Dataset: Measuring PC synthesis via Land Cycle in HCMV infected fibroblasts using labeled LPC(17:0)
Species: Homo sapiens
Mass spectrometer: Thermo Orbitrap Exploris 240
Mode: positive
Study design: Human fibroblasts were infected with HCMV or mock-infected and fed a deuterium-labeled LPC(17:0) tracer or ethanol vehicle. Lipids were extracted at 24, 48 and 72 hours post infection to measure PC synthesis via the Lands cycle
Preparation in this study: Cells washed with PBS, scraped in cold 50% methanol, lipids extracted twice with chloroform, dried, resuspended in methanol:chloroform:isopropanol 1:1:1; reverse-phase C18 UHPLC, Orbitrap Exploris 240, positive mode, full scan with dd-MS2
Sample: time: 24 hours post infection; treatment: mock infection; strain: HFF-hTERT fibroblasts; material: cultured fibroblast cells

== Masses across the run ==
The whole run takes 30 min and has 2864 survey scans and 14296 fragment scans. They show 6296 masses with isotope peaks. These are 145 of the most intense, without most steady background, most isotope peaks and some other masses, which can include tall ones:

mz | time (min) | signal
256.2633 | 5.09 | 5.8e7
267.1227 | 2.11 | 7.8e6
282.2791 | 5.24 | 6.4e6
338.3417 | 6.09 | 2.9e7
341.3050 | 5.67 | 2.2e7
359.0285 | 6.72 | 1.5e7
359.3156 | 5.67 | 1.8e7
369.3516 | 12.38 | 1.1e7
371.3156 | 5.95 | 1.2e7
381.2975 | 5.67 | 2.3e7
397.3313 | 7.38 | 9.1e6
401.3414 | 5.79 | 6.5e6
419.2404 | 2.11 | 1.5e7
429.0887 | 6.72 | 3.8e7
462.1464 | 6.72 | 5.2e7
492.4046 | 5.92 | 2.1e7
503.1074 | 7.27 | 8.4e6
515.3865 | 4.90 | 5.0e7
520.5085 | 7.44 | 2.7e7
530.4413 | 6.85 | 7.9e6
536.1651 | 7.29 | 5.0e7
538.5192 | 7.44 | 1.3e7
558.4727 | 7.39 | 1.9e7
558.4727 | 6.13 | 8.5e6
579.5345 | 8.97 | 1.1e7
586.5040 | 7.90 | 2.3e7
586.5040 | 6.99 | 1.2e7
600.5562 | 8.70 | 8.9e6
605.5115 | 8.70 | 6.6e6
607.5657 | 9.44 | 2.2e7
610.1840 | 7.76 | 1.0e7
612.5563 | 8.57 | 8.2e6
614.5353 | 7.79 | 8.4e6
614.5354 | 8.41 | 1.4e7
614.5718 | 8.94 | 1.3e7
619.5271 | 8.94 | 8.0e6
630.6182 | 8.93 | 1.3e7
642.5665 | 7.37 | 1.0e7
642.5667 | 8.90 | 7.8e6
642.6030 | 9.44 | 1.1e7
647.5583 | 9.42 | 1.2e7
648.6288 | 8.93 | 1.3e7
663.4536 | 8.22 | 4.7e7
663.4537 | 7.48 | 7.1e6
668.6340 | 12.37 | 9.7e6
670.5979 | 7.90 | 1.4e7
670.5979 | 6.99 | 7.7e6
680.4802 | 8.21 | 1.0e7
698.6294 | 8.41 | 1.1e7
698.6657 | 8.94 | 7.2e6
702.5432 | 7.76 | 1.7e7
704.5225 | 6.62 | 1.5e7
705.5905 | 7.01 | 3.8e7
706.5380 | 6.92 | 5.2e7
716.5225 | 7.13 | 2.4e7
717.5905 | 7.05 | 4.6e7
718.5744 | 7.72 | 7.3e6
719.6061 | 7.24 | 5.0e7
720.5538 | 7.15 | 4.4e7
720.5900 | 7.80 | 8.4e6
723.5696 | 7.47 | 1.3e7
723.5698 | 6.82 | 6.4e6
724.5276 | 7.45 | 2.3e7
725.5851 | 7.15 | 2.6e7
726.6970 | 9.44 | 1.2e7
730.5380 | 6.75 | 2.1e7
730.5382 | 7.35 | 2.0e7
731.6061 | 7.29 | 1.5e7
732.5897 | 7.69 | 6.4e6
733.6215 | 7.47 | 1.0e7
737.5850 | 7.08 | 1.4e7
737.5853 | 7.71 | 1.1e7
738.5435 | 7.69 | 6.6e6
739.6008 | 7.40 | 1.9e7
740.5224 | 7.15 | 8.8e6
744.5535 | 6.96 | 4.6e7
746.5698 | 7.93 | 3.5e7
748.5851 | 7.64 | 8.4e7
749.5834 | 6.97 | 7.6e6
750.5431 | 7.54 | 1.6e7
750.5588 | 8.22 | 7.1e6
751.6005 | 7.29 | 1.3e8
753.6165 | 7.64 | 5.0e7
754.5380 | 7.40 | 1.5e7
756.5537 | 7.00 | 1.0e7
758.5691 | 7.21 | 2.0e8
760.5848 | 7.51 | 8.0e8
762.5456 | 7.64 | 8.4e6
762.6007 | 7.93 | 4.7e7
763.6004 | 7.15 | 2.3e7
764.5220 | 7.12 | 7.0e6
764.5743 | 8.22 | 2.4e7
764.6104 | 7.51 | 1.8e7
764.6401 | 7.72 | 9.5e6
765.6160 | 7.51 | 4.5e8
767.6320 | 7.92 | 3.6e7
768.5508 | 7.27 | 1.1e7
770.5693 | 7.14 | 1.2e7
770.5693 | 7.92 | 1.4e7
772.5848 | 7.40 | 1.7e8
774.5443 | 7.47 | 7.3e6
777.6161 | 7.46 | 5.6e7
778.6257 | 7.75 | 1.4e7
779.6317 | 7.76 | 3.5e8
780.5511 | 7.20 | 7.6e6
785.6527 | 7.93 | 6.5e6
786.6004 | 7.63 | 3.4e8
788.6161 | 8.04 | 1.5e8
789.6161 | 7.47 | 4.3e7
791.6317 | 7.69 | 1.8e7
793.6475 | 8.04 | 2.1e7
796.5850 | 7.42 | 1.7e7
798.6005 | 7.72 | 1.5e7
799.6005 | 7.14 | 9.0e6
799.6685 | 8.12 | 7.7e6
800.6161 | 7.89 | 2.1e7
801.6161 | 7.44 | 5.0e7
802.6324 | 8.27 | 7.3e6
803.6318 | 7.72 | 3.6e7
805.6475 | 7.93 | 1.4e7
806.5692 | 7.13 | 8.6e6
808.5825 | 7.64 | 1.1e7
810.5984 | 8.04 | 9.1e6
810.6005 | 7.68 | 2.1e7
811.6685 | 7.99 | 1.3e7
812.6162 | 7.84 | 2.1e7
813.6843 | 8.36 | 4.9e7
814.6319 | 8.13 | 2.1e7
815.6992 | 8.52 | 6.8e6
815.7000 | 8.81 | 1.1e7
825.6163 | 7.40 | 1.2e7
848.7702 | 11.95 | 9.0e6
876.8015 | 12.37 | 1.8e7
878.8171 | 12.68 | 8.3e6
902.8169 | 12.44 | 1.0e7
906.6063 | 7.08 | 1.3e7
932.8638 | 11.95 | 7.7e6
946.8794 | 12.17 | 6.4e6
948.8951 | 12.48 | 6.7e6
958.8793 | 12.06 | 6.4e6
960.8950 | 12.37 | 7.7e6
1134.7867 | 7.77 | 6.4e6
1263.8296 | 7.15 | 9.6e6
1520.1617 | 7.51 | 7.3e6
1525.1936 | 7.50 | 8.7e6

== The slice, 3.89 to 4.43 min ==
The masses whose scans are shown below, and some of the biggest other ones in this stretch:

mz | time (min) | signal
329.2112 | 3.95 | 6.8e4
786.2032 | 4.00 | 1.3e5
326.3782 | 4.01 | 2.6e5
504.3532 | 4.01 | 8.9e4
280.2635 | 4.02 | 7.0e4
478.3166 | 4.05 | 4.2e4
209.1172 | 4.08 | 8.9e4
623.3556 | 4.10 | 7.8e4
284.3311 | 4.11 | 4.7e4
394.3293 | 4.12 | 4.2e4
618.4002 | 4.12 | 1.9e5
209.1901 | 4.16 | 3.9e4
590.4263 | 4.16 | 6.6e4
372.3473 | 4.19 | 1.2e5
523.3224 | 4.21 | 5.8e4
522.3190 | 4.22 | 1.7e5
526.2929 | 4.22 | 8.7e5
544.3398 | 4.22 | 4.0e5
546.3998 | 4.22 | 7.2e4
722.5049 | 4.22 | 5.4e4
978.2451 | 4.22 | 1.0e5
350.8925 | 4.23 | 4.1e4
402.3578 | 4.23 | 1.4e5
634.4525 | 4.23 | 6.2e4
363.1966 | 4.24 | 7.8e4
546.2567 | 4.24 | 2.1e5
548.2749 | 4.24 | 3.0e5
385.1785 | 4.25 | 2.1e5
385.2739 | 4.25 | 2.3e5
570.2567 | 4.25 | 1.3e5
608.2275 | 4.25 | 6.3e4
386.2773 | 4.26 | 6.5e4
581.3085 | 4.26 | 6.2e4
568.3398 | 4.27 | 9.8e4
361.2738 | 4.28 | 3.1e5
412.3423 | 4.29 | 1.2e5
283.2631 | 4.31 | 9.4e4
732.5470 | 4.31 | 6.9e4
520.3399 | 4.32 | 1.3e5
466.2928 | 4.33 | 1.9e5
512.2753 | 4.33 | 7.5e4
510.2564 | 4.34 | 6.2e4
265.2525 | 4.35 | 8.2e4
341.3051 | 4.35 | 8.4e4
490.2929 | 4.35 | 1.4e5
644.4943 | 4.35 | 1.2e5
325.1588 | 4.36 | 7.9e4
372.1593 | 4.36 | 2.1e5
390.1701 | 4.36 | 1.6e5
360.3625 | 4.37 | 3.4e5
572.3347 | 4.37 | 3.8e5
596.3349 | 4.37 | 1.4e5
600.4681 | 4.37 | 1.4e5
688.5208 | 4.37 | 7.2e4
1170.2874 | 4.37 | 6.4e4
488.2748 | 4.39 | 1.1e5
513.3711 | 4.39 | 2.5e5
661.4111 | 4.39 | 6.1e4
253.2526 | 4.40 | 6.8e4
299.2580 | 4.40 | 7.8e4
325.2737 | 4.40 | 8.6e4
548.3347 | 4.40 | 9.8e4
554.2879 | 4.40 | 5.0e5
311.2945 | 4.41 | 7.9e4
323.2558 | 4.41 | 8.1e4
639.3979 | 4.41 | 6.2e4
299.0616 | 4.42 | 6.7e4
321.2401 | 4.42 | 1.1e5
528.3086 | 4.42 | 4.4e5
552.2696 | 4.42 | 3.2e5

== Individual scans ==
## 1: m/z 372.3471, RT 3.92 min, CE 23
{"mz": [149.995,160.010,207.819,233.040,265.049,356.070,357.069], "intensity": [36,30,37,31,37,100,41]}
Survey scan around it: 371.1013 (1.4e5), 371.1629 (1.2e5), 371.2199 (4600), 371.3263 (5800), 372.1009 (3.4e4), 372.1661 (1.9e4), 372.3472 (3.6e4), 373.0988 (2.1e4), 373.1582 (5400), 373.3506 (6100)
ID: Best ion formula, uncertain: C22H46NO3+. This scan alone may not settle the call. Much of the strong signal is not assigned to this ion. The spectrum may be mixed.

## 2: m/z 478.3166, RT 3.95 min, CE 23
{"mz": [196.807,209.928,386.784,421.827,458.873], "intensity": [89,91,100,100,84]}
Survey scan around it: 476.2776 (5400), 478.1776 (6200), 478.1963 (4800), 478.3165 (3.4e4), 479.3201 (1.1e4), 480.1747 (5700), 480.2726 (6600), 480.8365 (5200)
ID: Best ion formula, uncertain: C27H44NO6+. This scan alone may not settle the call. Much of the strong signal is not assigned to this ion.

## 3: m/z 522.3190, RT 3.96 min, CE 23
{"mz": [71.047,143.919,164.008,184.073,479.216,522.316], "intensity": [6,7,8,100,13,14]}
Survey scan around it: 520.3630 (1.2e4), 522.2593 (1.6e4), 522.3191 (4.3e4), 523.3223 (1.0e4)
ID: Best ion formula, uncertain: C25H49NO8P+. Likely class: Glycerophospholipids.
Peaks: 522.316: precursor; 184.073: C5H15NO4P+

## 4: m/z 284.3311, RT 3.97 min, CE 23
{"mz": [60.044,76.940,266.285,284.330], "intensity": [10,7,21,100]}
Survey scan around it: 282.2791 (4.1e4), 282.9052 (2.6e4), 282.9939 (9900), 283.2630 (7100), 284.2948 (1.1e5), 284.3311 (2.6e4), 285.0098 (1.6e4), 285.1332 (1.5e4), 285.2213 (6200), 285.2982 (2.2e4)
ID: Best ion formula, uncertain: C19H42N+. The spectrum may be mixed.

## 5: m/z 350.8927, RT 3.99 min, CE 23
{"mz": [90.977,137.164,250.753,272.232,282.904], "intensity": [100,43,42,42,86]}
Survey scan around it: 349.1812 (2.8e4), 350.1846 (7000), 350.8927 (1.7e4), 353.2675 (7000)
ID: Likely inorganic or metal-containing ion.

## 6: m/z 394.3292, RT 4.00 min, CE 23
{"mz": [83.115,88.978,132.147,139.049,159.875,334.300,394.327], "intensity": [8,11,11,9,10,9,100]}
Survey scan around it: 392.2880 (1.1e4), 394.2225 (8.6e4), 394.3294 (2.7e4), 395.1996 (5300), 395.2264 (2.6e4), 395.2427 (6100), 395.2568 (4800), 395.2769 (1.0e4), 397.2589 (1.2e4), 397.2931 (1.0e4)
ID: Best ion formula, uncertain: C22H45NNaO3+. Another ion of the same compound would help confirm this. The spectrum may be mixed.

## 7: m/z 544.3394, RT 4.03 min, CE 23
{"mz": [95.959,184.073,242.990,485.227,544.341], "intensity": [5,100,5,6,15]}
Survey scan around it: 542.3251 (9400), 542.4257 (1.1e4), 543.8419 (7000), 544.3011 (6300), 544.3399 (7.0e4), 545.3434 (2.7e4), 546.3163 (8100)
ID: Tentatively the lipid LPC 20:4 (C28H50NO7P, [M+H]+).
Peaks: 544.341: precursor; 184.073: C5H15NO4P+

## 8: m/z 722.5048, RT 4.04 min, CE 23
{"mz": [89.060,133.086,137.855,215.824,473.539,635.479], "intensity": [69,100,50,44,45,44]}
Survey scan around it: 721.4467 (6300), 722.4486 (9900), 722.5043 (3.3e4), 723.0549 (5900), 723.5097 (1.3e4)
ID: Best ion formula, uncertain: C37H72NO12+. This scan alone may not settle the call.

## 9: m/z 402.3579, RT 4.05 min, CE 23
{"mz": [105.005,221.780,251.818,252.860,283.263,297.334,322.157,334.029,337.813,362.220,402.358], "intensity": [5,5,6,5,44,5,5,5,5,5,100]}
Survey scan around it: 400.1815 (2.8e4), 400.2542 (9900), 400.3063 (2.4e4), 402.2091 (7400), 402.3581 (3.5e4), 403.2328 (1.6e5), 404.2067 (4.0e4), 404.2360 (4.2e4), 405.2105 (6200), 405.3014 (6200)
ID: Candidate ion formulas, none certain: C23H48NO4+, score 0.35.

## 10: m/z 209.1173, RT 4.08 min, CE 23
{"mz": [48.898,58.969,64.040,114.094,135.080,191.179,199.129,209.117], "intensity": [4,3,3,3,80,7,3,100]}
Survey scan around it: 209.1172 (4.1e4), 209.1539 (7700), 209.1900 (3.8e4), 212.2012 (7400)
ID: Best ion formula, uncertain: C12H17O3+. The spectrum may be mixed.
Peaks: 209.117: precursor; 135.080: C9H11O+ loss of C3H6O2

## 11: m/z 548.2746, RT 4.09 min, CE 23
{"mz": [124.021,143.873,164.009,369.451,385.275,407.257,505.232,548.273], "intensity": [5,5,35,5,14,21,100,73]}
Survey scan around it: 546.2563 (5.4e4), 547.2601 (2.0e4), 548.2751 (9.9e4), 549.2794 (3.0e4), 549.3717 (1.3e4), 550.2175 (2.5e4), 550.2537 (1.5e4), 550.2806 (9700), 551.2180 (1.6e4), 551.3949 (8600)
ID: Tentatively the lipid LPE 22:6 (C27H44NO7P, [M+Na]+).
Peaks: 548.273: precursor; 505.232: C25H39NaO7P+ loss of C2H5N; 164.009: C2H8NNaO4P+

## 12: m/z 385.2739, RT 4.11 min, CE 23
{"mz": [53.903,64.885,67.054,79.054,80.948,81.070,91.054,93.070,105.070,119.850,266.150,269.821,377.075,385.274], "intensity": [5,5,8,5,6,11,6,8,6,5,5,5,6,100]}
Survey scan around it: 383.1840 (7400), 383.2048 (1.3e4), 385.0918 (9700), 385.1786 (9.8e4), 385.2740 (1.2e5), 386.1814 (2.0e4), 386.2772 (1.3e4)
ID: The ion is C25H37O3+. This scan alone may not settle the call.
Peaks: 385.274: precursor; 105.070: C8H9+; 93.070: C7H9+; 91.054: C7H7+; 81.070: C6H9+; 79.054: C6H7+; 67.054: C5H7+

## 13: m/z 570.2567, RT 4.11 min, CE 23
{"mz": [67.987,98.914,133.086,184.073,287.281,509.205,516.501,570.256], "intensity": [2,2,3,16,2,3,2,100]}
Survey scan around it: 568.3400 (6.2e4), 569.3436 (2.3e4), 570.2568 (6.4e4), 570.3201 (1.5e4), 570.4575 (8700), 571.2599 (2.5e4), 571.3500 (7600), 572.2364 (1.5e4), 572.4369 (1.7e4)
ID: Elutes with scan 11, and together they fit one molecule, C27H44NO7P, as [M+Na]+ there and [M+2Na-H]+ here. Going by this scan only: Candidate ion formulas, none certain: C22H47NNaO10P2+, score 0.56. The first would be C22H47NO10P2 as [M+Na]+. Assuming C22H47NNaO10P2+: fragments: 509.205 C20H40NaO9P2+, 133.086 C6H13O3+.

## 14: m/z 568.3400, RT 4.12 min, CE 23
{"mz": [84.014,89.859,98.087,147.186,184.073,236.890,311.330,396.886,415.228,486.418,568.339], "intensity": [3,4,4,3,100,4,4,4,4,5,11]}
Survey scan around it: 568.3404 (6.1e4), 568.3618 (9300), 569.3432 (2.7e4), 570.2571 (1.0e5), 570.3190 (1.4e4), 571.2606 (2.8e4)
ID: Tentatively the lipid LPC 22:6 (C30H50NO7P, [M+H]+).
Peaks: 568.339: precursor; 184.073: C5H15NO4P+

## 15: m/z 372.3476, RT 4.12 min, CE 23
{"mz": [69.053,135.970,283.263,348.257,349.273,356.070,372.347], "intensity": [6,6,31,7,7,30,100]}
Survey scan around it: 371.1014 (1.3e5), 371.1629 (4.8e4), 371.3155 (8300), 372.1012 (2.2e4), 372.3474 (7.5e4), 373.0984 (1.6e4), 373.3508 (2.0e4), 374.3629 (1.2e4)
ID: Best ion formula, uncertain: C22H46NO3+. This scan alone may not settle the call.

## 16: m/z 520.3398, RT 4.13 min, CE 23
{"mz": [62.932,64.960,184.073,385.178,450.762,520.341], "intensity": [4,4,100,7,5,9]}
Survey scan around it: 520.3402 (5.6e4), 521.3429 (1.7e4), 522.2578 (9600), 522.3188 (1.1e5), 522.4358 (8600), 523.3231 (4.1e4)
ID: Probably LPC 18:2, C26H50NO7P, as [M+H]+.
Peaks: 520.341: precursor; 184.073: C5H15NO4P+

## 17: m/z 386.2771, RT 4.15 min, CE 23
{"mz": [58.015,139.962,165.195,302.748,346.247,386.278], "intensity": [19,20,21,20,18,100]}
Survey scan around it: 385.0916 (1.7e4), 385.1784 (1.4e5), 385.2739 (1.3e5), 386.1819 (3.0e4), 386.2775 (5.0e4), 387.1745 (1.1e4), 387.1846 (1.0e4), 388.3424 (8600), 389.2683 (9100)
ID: Best ion formula, uncertain: C25H37O3+. The selected precursor is its M+1 isotope peak.

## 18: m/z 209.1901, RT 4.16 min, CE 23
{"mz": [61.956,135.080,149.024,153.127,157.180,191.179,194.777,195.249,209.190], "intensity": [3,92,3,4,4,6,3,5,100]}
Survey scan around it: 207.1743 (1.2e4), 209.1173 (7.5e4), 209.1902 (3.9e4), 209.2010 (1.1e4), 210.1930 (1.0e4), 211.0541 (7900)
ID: Best ion formula, uncertain: C14H25O+. This scan alone may not settle the call. The spectrum may be mixed.

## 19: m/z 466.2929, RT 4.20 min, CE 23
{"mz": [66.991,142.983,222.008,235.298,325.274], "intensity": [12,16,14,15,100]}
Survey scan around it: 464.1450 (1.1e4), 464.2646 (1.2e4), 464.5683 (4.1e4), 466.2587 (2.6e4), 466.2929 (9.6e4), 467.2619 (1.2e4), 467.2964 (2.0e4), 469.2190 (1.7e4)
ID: Level 3: LPE 17:1 | C22H44NO7P | [M+H]+.
Peaks: 325.274: C20H37O3+ loss of C2H8NO4P

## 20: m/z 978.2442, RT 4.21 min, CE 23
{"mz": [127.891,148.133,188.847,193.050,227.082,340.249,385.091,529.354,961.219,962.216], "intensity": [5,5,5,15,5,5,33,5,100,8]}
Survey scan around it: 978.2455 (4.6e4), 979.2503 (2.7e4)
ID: Likely O=C1OCCOC(=O)c2ccc(cc2)C(=O)OCCOC(=O)c2ccc(cc2)C(=O)OCCOC(=O)c2ccc(cc2)C(=O)OCCOC(=O)c2ccc(cc2)C(=O)OCCOC(=O)c2ccc1cc2 (C50H40O20, [M+NH4]+).
Structure candidates for C50H40O20 [M+NH4]+, most likely first: 0.79 O=C1OCCOC(=O)c2ccc(cc2)C(=O)OCCOC(=O)c2ccc(cc2)C(=O)OCCOC(=O)c2ccc(cc2)C(=O)OCCOC(=O)c2ccc(cc2)C(=O)OCCOC(=O)c2ccc1cc2; 0.21 not listed
Peaks: 962.216: C49H40NO20+ loss of CH4; 961.219: C50H41O20+ loss of NH3; 385.091: C20H17O8+; 193.050: C10H9O4+

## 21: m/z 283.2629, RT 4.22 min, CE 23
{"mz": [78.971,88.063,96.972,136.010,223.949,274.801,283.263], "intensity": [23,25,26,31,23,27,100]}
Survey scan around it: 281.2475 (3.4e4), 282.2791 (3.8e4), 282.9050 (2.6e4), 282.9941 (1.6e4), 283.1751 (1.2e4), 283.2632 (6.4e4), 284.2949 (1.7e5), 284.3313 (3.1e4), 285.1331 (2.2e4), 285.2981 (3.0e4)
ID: Best ion formula, uncertain: C18H35O2+. Another ion of the same compound would help confirm this.

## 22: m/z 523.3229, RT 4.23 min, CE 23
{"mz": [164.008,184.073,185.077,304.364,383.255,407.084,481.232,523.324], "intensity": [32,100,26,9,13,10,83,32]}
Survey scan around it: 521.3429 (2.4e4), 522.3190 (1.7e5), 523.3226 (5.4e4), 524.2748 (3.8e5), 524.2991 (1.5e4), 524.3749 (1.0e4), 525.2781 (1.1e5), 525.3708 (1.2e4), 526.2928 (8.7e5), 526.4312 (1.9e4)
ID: Best ion formula, uncertain: C25H49NO8P+. The selected precursor is its M+1 isotope peak.

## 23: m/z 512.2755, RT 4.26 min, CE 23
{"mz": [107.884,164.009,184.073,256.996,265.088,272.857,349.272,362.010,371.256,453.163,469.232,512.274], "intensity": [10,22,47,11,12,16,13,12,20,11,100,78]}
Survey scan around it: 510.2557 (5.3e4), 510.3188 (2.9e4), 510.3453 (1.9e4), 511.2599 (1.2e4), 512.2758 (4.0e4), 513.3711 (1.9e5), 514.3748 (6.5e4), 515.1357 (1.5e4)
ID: Best ion formula, uncertain: C24H44NNaO7P+. Likely class: Glycerophospholipids.
Peaks: 512.274: precursor; 469.232: C22H39NaO7P+ loss of C2H5N; 349.272: C20H38NaO3+ loss of C4H6NO4P; 164.009: C2H8NNaO4P+

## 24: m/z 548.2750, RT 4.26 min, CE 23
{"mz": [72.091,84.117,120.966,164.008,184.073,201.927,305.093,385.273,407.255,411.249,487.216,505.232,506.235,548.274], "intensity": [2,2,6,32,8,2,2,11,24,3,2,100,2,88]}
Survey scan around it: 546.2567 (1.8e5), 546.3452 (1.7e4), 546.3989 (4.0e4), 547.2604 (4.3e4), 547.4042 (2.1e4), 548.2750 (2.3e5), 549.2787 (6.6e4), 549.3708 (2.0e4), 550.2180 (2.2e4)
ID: The ion is C27H44NNaO7P+.
Peaks: 548.274: precursor; 505.232: C25H39NaO7P+ loss of C2H5N; 407.255: C25H36NaO3+ loss of C2H8NO4P; 385.273: C25H37O3+ loss of C2H7NNaO4P; 164.008: C2H8NNaO4P+

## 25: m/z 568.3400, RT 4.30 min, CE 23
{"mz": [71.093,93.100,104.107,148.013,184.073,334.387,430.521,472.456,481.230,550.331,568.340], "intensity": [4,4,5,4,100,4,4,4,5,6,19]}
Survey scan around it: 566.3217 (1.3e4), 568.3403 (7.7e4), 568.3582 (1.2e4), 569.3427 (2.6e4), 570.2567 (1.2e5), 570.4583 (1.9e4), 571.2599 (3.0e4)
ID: Level 3: LPC 22:6 | C30H50NO7P | [M+H]+.
Peaks: 568.340: precursor; 184.073: C5H15NO4P+; 104.107: C5H14NO+

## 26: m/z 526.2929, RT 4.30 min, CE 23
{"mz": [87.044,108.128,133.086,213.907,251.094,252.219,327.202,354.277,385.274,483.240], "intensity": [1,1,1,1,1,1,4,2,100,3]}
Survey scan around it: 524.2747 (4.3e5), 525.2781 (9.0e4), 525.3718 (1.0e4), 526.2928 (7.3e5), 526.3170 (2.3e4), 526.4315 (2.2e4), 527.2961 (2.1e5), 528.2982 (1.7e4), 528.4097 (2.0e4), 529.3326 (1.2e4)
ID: This mass peaks at the same time as that of scan 11, and the two masses fit one molecule, C27H44NO7P, as [M+Na]+ there and [M+H]+ here. Level 3: LPE 22:6 | C27H44NO7P | [M+H]+.
Peaks: 385.274: C25H37O3+ loss of C2H8NO4P

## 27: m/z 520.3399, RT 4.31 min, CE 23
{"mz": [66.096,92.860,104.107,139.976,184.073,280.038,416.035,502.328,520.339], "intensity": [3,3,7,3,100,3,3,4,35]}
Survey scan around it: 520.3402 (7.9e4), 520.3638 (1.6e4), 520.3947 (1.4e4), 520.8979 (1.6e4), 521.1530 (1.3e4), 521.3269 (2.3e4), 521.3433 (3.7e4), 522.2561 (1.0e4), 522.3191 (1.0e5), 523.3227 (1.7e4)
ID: LPC 18:2, C26H50NO7P, [M+H]+; lysophosphatidylcholine by its class-specific fragments. The chain is known only by its carbons and double bonds.
Peaks: 520.339: precursor; 502.328: C26H49NO6P+ loss of H2O; 184.073: C5H15NO4P+; 104.107: C5H14NO+

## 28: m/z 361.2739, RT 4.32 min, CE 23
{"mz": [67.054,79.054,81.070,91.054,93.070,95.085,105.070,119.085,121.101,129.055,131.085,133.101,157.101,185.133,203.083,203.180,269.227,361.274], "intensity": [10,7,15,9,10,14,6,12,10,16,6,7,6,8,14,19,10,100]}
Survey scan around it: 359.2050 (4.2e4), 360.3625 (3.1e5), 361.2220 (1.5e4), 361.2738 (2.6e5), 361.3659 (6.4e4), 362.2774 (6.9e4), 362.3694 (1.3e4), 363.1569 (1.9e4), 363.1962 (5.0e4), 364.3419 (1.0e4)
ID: The ion is C23H37O3+.
Peaks: 361.274: precursor; 269.227: C20H29+ loss of C3H8O3; 203.180: C15H23+ loss of C8H14O3; 185.133: C14H17+ loss of C9H20O3; 157.101: C12H13+; 133.101: C10H13+; 131.085: C10H11+; 129.055: C6H9O3+; 121.101: C9H13+; 119.085: C9H11+; 105.070: C8H9+; 95.085: C7H11+; 93.070: C7H9+; 91.054: C7H7+; 81.070: C6H9+; 79.054: C6H7+; 67.054: C5H7+

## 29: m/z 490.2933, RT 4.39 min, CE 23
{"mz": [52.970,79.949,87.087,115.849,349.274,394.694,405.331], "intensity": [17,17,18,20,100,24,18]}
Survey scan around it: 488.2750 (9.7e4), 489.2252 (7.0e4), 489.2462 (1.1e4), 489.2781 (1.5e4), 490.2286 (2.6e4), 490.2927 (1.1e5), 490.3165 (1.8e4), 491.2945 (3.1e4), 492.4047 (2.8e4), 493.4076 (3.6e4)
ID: Lipid: LPE 19:3 (C24H44NO7P, [M+H]+).
Peaks: 349.274: C22H37O3+ loss of C2H8NO4P

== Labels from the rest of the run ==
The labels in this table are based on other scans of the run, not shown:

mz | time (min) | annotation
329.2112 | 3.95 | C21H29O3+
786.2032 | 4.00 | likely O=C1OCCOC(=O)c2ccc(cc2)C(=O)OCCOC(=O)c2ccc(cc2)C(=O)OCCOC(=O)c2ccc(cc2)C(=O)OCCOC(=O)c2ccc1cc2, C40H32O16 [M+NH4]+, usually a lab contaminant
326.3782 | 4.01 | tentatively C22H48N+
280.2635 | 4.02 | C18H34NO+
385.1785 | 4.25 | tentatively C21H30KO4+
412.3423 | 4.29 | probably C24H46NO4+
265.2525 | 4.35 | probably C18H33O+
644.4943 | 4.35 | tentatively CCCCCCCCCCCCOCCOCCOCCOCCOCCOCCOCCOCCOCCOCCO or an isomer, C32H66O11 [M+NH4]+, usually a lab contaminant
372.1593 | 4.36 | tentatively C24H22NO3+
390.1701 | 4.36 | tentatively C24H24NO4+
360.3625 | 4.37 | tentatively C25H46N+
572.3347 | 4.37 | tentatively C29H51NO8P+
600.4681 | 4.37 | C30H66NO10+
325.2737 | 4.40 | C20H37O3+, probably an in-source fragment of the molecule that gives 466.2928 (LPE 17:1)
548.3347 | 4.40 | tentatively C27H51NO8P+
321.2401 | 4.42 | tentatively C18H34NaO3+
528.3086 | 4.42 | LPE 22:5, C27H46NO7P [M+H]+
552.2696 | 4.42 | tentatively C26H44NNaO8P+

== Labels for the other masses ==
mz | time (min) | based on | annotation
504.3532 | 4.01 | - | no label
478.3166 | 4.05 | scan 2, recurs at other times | tentatively C27H44NO6+ (the spectrum may be mixed) (perhaps background, or a peak's tail)
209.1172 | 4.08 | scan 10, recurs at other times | tentatively C12H17O3+ (the spectrum may be mixed) (perhaps background, or a peak's tail)
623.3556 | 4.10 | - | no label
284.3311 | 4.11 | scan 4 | tentatively C19H42N+ (the spectrum may be mixed)
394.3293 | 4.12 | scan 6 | tentatively C22H45NNaO3+ (the spectrum may be mixed)
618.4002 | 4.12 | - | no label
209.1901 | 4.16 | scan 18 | tentatively C14H25O+ (the spectrum may be mixed)
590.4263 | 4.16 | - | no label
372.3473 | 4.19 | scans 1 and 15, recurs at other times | tentatively C22H46NO3+ (the spectrum may be mixed) (perhaps background, or a peak's tail)
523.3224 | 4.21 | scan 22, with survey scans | probably an isotope peak of 522.3190
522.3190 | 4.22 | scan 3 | tentatively C25H49NO8P+
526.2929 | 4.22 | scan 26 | LPE 22:6, C27H44NO7P [M+H]+
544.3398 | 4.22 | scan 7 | tentatively LPC 20:4, C28H50NO7P [M+H]+
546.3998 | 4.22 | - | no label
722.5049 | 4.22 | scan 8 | tentatively C37H72NO12+
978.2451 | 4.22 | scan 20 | likely O=C1OCCOC(=O)c2ccc(cc2)C(=O)OCCOC(=O)c2ccc(cc2)C(=O)OCCOC(=O)c2ccc(cc2)C(=O)OCCOC(=O)c2ccc(cc2)C(=O)OCCOC(=O)c2ccc1cc2, C50H40O20 [M+NH4]+, usually a lab contaminant
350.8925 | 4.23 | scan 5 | probably an inorganic or metal-containing ion
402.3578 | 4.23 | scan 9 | no label
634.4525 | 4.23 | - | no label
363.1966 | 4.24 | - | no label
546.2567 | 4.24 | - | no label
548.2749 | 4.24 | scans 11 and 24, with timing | probably [M+Na]+ of the molecule that gives 526.2929 (LPE 22:6)
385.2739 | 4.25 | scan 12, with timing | C25H37O3+, probably an in-source fragment of the molecule that gives 526.2929 (LPE 22:6)
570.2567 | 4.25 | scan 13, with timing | probably [M+2Na-H]+ of the molecule that gives 526.2929 (LPE 22:6)
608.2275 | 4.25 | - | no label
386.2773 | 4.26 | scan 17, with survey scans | probably an isotope peak of 385.2739
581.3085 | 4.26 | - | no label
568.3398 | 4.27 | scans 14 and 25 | LPC 22:6, C30H50NO7P [M+H]+
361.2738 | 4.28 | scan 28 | C23H37O3+
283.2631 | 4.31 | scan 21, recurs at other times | tentatively C18H35O2+ (perhaps background, or a peak's tail)
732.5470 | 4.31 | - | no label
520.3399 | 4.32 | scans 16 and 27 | likely LPC 18:2, C26H50NO7P [M+H]+
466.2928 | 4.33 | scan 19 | LPE 17:1, C22H44NO7P [M+H]+
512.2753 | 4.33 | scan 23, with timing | probably [M+Na]+ of the molecule that gives 490.2929 (LPE 19:3)
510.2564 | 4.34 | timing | probably [M+2Na-H]+ of the molecule that gives 466.2928 (LPE 17:1)
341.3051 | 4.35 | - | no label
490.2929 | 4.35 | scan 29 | LPE 19:3, C24H44NO7P [M+H]+
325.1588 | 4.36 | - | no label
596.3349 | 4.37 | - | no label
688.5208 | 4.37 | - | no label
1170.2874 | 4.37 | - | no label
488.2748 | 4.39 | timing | probably [M+Na]+ of the molecule that gives 466.2928 (LPE 17:1)
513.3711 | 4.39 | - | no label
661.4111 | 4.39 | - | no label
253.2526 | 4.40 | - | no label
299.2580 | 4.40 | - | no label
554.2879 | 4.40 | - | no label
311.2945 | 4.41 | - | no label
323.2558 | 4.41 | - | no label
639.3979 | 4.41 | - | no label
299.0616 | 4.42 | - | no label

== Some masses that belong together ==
- At 4.22 min, 4 masses probably come from one molecule, LPE 22:6 (C27H44NO7P): 526.2929 [M+H]+, 548.2749 [M+Na]+, 570.2567 [M+2Na-H]+ and 385.2739 fragment.
- At 4.33 min, 4 masses probably come from one molecule, LPE 17:1 (C22H44NO7P): 466.2928 [M+H]+, 488.2748 [M+Na]+, 510.2564 [M+2Na-H]+ and 325.2737 fragment.
- At 4.35 min, 2 masses probably come from one molecule, LPE 19:3 (C24H44NO7P): 490.2929 [M+H]+ and 512.2753 [M+Na]+.